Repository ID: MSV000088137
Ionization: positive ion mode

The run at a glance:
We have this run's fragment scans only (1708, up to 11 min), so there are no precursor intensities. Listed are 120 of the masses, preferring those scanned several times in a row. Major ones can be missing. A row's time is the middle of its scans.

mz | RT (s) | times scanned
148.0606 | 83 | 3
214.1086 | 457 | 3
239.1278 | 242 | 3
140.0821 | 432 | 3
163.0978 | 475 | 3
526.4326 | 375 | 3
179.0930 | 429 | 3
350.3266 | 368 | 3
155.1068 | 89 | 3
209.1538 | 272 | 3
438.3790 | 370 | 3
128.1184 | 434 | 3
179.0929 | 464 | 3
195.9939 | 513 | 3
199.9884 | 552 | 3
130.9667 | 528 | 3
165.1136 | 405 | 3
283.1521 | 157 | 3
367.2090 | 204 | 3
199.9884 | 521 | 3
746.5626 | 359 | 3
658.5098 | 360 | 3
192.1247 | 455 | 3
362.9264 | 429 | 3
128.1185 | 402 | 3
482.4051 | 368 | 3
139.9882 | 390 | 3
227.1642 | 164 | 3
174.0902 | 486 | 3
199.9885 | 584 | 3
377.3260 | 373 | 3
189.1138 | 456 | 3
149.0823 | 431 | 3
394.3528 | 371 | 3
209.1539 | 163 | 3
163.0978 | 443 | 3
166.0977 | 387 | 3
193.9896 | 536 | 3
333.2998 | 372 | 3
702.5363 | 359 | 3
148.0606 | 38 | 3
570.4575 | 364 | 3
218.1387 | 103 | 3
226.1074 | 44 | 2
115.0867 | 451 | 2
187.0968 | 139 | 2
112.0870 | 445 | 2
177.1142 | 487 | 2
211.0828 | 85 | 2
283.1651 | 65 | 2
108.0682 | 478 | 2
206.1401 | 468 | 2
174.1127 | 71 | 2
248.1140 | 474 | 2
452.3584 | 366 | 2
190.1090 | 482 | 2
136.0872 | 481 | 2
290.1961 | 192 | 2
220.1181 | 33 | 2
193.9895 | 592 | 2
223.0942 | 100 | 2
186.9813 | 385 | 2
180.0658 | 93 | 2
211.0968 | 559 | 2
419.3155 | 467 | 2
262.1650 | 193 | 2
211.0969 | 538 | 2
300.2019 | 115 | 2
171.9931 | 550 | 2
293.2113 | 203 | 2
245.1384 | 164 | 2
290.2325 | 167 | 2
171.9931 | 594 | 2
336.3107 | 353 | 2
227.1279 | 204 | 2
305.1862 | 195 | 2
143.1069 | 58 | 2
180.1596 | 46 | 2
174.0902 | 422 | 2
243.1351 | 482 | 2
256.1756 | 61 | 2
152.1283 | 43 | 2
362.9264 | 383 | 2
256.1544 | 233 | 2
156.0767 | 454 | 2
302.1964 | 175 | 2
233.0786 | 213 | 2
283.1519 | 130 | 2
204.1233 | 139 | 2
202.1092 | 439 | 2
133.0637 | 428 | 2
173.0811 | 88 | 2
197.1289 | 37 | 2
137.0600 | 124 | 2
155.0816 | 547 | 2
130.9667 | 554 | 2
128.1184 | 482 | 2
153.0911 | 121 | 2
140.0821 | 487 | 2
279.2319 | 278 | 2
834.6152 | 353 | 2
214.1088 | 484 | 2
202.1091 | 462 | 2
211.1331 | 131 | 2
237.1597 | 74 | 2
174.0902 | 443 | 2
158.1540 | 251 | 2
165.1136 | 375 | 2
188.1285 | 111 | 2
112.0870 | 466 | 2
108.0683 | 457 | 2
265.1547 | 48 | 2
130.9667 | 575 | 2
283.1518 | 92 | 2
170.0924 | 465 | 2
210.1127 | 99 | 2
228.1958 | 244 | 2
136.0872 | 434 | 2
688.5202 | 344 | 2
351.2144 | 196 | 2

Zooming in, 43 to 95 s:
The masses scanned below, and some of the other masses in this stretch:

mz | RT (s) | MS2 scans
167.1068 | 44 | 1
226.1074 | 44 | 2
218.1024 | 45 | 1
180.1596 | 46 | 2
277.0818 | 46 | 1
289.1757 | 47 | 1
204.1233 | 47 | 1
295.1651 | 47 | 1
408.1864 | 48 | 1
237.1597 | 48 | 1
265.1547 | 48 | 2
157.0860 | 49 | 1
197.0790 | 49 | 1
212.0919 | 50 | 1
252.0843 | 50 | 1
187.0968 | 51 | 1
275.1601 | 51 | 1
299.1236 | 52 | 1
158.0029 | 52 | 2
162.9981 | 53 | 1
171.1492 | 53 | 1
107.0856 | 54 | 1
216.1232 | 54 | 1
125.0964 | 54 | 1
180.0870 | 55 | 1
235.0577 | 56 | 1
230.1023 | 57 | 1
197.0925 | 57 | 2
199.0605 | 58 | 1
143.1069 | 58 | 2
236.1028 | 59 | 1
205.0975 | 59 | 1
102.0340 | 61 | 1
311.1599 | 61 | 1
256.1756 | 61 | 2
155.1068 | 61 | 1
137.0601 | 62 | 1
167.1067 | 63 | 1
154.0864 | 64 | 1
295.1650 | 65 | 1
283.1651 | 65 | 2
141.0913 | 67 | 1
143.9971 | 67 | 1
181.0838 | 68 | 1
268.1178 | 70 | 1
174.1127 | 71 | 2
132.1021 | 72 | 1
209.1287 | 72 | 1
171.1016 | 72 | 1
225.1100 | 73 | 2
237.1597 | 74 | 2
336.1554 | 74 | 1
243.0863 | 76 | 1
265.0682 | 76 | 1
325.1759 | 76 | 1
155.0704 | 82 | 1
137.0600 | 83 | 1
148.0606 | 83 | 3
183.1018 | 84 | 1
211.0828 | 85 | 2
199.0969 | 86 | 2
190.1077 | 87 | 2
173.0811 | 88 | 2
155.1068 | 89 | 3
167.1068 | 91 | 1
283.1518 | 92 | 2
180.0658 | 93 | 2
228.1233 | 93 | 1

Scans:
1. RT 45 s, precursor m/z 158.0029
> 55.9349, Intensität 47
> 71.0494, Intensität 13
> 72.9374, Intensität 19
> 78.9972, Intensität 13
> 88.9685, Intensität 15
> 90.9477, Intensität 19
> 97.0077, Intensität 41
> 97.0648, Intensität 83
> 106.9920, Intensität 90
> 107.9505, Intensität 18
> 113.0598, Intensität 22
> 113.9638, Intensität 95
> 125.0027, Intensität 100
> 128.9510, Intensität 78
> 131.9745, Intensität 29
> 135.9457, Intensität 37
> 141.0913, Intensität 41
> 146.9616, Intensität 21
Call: Likely iron adduct ion: FeC5H10O2+.

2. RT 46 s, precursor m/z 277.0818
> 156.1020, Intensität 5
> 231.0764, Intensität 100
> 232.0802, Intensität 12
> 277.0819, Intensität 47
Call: Tentative composition C13H13N2O5+. This scan alone may not settle the call.

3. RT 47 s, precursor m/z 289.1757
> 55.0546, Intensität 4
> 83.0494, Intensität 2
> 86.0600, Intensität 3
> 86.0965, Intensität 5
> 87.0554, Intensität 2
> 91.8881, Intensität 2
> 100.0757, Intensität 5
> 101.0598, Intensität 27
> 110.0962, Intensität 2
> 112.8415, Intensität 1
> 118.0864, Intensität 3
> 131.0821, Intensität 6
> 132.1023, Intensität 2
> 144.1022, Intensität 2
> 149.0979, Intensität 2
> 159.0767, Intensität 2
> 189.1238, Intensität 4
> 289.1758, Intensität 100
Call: Fragments: 131.0821 C5H11N2O2+, 101.0598 C5H9O2+, 100.0757 C5H10NO+, 86.0965 C5H12N+. Ion formula C13H25N2O5+; adduct and structure open.

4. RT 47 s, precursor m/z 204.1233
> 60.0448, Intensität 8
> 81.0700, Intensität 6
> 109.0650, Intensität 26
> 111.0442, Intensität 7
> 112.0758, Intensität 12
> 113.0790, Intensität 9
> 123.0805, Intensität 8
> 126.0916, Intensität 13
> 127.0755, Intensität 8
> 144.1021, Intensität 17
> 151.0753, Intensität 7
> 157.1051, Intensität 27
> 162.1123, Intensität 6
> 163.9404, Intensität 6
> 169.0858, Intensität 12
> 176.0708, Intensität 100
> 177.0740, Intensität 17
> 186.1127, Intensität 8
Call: Tentative composition C9H18NO4+.

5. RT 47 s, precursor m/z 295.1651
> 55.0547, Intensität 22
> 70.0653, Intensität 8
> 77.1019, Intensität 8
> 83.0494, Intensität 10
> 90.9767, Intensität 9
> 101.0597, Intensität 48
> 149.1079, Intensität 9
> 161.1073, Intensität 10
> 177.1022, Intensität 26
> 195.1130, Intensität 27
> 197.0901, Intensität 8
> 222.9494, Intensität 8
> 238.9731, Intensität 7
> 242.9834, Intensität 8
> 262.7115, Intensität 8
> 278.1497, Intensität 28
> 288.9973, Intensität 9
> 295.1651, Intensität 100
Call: Tentative composition C15H23N2O4+. This scan alone may not settle the call.

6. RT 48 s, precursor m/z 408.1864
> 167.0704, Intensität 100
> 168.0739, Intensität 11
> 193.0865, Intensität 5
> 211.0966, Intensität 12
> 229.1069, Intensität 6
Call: Fragment formulas: 229.1069 C11H17O5+, 211.0966 C11H15O4+, 193.0865 C11H13O3+, 167.0704 C9H11O3+. Tentatively COc1cc(CC(O)CO)cc(OC)c1OC1OC(CO)C(O)C(O)C1O or a related isomer (C17H26O10, [M+NH4]+).

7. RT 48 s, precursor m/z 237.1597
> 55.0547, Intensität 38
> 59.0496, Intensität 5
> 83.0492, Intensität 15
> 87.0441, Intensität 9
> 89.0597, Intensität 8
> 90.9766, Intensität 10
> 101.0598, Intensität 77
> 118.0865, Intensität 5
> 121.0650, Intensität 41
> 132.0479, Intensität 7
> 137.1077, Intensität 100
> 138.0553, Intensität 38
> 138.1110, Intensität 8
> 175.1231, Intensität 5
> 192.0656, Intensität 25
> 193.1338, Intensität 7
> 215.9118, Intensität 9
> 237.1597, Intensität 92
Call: Ion formula C13H21N2O2+; adduct and structure open.

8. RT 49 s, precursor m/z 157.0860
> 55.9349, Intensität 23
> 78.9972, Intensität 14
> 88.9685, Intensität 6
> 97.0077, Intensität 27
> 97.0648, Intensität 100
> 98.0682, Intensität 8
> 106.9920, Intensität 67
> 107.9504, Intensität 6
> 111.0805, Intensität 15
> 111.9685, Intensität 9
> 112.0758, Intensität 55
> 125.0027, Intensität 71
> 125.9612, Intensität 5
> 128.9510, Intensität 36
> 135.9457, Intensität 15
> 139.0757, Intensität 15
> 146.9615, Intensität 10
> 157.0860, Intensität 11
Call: Fragment formulas: 139.0757 C8H11O2+, 97.0648 C6H9O+. C8H13O3+; most likely C8H12O3 as [M+H]+. No structure assigned. Much of the strong signal is not assigned to this ion.

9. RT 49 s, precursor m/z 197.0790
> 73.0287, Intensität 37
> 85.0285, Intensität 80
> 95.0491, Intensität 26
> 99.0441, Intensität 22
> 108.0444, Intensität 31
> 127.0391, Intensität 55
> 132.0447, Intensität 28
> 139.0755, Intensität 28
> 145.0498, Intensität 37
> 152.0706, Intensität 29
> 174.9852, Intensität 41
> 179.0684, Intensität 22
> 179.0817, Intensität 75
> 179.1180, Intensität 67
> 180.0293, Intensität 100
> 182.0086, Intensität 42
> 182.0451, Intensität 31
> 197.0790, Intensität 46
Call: Precursor loses H2O to 179.0684. Low-mass fragments fit 152.0706 C8H10NO2+, 145.0498 C6H9O4+, 127.0391 C6H7O3+, 85.0285 C4H5O2+, 73.0287 C3H5O2+.

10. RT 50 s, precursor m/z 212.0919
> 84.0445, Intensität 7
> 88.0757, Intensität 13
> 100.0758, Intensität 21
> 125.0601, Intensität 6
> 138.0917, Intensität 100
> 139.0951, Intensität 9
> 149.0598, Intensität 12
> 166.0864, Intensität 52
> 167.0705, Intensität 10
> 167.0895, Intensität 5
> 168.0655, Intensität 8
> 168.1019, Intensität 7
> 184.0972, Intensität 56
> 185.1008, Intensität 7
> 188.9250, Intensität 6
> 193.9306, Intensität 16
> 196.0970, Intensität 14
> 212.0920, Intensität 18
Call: Ion formula C10H14NO4+; adduct and structure open.

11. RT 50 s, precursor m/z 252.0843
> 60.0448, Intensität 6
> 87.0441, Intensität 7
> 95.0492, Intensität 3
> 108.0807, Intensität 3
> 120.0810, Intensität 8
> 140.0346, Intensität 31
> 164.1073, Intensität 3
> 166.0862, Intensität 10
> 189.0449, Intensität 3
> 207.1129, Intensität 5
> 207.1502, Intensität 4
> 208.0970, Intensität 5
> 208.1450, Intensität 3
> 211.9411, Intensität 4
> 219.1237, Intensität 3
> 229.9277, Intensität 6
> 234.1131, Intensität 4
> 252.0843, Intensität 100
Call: Ion formula C10H15NNaO5+; adduct and structure open. This ion alone may not settle the call.

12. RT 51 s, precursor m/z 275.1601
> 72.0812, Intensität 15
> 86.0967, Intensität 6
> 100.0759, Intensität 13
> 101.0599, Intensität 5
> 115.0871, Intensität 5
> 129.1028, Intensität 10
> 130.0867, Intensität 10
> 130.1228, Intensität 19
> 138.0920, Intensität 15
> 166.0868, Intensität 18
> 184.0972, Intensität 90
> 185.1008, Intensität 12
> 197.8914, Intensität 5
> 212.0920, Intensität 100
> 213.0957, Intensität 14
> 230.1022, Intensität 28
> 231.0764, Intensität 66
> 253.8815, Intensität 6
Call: Tentative composition C12H23N2O5+.

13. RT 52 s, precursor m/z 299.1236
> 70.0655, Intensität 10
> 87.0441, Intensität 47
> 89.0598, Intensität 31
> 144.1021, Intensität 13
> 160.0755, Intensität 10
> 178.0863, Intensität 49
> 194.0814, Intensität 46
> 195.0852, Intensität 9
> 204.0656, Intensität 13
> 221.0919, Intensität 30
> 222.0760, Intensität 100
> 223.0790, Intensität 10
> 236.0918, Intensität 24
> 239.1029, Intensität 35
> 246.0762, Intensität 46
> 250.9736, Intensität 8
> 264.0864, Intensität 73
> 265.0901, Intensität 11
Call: Ion formula C13H19N2O6+; adduct and structure open.

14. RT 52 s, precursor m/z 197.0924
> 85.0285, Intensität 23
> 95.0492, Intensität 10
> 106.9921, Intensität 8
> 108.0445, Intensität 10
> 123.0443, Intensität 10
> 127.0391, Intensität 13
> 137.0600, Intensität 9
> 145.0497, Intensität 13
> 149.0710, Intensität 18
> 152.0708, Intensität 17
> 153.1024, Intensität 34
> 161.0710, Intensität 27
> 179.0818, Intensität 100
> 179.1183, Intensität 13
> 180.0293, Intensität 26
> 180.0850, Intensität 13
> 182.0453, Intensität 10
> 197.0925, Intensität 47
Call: Fragments: 179.0818 C9H11N2O2+, 161.0710 C9H9N2O+, 153.1024 C8H13N2O+. Ion C9H13N2O3+; neutral C9H12N2O3, RDBE 5; structure open.

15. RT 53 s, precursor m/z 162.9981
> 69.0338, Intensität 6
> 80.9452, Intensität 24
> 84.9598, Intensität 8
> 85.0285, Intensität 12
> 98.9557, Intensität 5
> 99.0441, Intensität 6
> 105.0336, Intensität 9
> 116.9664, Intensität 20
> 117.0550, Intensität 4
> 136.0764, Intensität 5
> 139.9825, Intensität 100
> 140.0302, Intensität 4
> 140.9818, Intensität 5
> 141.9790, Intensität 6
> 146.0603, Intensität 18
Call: Reads as inorganic or metal-containing ion.

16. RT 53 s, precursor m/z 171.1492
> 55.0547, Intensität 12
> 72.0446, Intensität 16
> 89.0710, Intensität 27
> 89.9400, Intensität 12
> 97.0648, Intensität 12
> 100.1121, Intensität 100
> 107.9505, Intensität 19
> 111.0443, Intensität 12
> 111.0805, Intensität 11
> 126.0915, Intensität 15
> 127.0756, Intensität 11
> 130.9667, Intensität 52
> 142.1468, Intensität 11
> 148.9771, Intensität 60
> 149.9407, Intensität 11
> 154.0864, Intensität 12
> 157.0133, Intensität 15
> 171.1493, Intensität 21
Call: Tentative composition C9H19N2O+.

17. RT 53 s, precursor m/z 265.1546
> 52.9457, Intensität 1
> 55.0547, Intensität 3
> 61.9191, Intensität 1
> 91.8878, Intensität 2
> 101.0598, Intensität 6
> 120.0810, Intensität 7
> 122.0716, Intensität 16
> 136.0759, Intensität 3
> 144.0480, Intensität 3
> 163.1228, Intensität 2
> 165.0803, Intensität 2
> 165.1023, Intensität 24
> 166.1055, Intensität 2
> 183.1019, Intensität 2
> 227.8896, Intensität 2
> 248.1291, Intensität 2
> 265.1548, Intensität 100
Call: Tentative composition C14H21N2O3+. This scan alone may not settle the call.

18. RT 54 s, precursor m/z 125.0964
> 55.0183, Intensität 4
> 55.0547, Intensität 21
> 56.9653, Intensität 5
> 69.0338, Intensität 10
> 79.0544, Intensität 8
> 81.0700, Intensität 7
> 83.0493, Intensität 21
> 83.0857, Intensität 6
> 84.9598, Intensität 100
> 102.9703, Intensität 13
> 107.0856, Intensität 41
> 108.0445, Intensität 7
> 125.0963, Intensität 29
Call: Assigned product ions: 107.0856 C8H11+, 83.0493 C5H7O+, 69.0338 C4H5O+, 55.0547 C4H7+. Tentative composition C8H13O+. May be an in-source fragment. Much of the strong signal is not assigned to this ion.

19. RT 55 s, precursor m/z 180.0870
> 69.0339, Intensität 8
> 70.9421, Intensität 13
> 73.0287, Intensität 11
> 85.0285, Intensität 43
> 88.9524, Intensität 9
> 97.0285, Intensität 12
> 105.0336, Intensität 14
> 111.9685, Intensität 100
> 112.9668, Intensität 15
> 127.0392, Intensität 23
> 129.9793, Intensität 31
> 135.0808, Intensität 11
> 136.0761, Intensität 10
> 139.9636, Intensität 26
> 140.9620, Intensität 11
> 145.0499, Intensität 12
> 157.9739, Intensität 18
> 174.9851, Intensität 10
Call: Assigned product ions: 145.0499 C6H9O4+, 127.0392 C6H7O3+, 97.0285 C5H5O2+, 85.0285 C4H5O2+, 73.0287 C3H5O2+, 69.0339 C4H5O+. C6H14NO5+; most likely C6H10O5 as [M+NH4]+. No structure assigned. Much of the strong signal is not assigned to this ion.

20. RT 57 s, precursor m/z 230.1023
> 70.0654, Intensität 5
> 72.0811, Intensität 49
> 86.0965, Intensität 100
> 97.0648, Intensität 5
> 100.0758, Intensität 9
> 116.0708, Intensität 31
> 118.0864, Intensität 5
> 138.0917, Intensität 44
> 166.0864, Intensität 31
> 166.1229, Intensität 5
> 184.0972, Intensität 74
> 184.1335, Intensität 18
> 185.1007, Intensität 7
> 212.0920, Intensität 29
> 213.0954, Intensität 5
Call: Ion formula C10H16NO5+; adduct and structure open.

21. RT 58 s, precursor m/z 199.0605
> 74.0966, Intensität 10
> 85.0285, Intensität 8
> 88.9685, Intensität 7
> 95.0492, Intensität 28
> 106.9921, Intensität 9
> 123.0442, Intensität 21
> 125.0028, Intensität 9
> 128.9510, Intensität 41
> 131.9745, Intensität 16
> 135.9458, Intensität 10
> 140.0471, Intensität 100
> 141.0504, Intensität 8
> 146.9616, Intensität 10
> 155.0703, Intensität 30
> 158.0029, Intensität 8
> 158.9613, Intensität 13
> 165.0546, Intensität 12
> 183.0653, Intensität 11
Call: Assigned ions: 155.0703 C8H11O3+, 123.0442 C7H7O2+, 95.0492 C6H7O+, 85.0285 C4H5O2+. C9H11O5+; most likely C9H10O5 as [M+H]+. No structure assigned.
Structure candidates for C9H10O5 [M+H]+, most likely first:
- Syringic acid, COc1cc(C(=O)O)cc(OC)c1O (15%)
- 3-Hydroxy-4,5-dimethoxybenzoic acid, COc1cc(C(=O)O)cc(O)c1OC (10%)
- something else (75%)

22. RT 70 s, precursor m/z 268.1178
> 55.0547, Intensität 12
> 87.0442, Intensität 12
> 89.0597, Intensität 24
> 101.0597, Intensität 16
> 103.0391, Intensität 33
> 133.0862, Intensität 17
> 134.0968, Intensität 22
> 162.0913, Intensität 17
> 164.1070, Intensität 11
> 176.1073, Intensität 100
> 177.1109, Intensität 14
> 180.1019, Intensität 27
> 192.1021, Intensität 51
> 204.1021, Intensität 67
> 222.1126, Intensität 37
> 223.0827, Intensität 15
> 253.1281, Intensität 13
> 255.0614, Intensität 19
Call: Assigned ions: 222.1126 C12H16NO3+, 204.1021 C12H14NO2+, 192.1021 C11H14NO2+, 176.1073 C11H14NO+. Ion formula C13H18NO5+; adduct and structure open.

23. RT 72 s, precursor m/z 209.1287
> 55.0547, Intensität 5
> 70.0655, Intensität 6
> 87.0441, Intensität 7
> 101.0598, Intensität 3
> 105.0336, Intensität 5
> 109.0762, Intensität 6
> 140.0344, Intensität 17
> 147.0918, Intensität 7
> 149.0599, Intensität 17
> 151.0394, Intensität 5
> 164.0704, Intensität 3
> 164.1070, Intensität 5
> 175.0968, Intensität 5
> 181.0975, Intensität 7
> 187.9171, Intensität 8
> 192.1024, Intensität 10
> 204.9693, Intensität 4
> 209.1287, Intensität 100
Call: Tentative composition C11H17N2O2+.

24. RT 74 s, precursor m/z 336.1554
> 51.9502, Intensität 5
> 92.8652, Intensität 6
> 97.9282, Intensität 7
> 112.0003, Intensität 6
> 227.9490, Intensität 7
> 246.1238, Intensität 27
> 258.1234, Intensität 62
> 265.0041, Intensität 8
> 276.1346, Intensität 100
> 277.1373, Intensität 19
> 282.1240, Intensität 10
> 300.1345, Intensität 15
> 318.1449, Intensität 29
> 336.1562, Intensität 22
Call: Fragments: 318.1449 C16H20N3O4+, 276.1346 C14H18N3O3+, 258.1234 C14H16N3O2+. C16H22N3O5+; most likely C16H21N3O5 as [M+H]+. No structure assigned.

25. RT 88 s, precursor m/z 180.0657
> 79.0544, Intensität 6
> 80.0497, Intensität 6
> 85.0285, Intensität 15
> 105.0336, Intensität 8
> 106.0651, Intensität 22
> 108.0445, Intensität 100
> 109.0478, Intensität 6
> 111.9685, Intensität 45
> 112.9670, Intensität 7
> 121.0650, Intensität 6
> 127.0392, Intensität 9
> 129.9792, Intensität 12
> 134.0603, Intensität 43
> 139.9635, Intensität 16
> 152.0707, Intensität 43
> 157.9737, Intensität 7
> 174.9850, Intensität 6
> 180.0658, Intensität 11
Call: Ion formula C9H10NO3+; adduct and structure open.
Structure candidates, most likely first:
- 2-[2-formyl-5-(hydroxymethyl)pyrrol-1-yl]propanoic acid, CC(C(=O)O)n1c(C=O)ccc1CO as [M+H-H2O]+ (in silico) (9%)
- CC1C(=O)OCc2ccc(C=O)n21 as [M+H]+ (8%)
- something else (83%)

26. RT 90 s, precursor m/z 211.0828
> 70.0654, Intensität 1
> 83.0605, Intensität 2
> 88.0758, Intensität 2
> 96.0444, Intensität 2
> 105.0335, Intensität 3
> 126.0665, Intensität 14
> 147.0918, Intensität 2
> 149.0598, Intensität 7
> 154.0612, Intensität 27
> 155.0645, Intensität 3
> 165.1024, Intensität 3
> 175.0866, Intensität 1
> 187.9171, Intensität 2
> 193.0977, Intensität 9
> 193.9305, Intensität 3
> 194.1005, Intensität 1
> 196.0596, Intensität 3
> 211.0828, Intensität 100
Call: C8H11N4O3+; most likely C8H10N4O3 as [M+H]+. No structure assigned. This scan alone may not settle the call.
Structure candidates for C8H10N4O3 [M+H]+, most likely first:
- 1,3,7-trimethyluric acid, Cn1c(=O)c2c(nc(O)n2C)n(C)c1=O (38%)
- 1,7,9-trimethyl-3H-purine-2,6,8-trione, Cn1c(=O)[nH]c2c(c1=O)n(C)c(=O)n2C (11%)
- 1,3,9-trimethyluric acid, Cn1c(=O)c2[nH]c(=O)n(C)c2n(C)c1=O (9%)
- something else (42%)

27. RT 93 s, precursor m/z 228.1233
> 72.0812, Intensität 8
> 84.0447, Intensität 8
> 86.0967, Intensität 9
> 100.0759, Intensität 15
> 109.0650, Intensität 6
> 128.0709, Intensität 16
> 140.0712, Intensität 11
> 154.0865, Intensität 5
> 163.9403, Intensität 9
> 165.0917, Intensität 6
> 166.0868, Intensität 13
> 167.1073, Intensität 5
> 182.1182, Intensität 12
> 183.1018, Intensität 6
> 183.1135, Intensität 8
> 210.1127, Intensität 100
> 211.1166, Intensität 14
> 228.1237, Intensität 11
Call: C11H18NO4+; most likely C11H17NO4 as [M+H]+. No structure assigned.

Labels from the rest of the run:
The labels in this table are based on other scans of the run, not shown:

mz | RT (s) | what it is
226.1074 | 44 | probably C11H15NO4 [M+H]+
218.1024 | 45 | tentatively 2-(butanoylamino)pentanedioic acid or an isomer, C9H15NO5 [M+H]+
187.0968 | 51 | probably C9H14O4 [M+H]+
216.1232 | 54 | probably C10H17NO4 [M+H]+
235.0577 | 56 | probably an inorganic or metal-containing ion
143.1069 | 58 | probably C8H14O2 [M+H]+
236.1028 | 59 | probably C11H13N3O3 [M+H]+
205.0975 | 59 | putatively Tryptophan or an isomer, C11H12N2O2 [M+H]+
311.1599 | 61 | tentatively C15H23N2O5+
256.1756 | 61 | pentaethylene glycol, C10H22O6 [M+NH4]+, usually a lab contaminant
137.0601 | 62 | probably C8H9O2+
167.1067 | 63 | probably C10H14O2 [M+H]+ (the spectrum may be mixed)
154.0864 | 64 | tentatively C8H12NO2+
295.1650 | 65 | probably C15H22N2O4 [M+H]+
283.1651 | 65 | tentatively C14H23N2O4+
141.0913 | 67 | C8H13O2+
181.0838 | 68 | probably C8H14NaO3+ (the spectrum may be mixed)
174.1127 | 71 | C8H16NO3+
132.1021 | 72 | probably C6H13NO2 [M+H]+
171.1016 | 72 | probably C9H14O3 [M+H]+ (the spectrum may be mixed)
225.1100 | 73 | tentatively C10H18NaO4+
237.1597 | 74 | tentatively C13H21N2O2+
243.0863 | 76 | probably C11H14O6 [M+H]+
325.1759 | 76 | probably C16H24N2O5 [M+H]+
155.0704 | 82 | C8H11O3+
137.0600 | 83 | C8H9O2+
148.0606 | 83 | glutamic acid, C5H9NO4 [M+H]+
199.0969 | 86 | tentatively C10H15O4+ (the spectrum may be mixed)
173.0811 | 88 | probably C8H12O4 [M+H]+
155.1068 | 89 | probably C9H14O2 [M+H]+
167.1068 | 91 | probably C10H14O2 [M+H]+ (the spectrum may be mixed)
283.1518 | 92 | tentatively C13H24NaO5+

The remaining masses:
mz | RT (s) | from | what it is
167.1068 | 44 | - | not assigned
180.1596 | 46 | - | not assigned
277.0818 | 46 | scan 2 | tentatively C13H13N2O5+
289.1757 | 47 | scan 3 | C13H25N2O5+
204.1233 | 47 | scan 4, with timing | probably [M+NH4]+ of the molecule that gives 187.0968 (C9H14O4)
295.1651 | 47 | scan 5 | tentatively C15H23N2O4+
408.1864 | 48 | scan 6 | tentatively COc1cc(CC(O)CO)cc(OC)c1OC1OC(CO)C(O)C(O)C1O or an isomer, C17H26O10 [M+NH4]+
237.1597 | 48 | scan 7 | C13H21N2O2+
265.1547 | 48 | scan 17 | tentatively C14H21N2O3+
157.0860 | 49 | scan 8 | probably C8H12O3 [M+H]+ (the spectrum may be mixed)
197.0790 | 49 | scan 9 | not assigned
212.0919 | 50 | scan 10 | C10H14NO4+
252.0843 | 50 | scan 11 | probably C10H15NNaO5+
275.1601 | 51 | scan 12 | tentatively C12H23N2O5+
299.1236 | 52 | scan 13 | C13H19N2O6+
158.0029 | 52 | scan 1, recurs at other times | probably an iron adduct ion (perhaps background, or a peak's tail)
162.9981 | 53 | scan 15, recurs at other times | probably an inorganic or metal-containing ion (perhaps background, or a peak's tail)
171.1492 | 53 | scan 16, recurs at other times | tentatively C9H19N2O+ (perhaps background, or a peak's tail)
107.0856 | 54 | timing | probably [M+H-2H2O]+ of the molecule that gives 143.1069 (C8H14O2)
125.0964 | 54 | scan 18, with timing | probably [M+H-H2O]+ of the molecule that gives 143.1069 (C8H14O2)
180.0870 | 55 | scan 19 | probably C6H10O5 [M+NH4]+ (the spectrum may be mixed)
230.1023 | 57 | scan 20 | C10H16NO5+
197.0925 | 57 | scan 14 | C9H13N2O3+
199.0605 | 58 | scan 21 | probably C9H10O5 [M+H]+
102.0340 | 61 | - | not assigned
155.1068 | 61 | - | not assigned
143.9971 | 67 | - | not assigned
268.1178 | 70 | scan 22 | C13H18NO5+
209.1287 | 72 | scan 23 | tentatively C11H17N2O2+
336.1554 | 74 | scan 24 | probably C16H21N3O5 [M+H]+
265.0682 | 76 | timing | probably [M+Na]+ of the molecule that gives 243.0863 (C11H14O6)
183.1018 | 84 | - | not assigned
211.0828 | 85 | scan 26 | probably C8H10N4O3 [M+H]+
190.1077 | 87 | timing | probably [M+NH4]+ of the molecule that gives 173.0811 (C8H12O4)
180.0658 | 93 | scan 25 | C9H10NO3+
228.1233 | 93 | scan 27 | probably C11H17NO4 [M+H]+

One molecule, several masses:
- At 51 s, 2 masses probably come from one molecule, C9H14O4: 187.0968 [M+H]+ and 204.1233 [M+NH4]+.
- At 58 s, 3 masses probably come from one molecule, C8H14O2: 143.1069 [M+H]+, 125.0964 [M+H-H2O]+ and 107.0856 [M+H-2H2O]+.
- At 76 s, 2 masses probably come from one molecule, C11H14O6: 243.0863 [M+H]+ and 265.0682 [M+Na]+.
- At 88 s, 2 masses probably come from one molecule, C8H12O4: 173.0811 [M+H]+ and 190.1077 [M+NH4]+.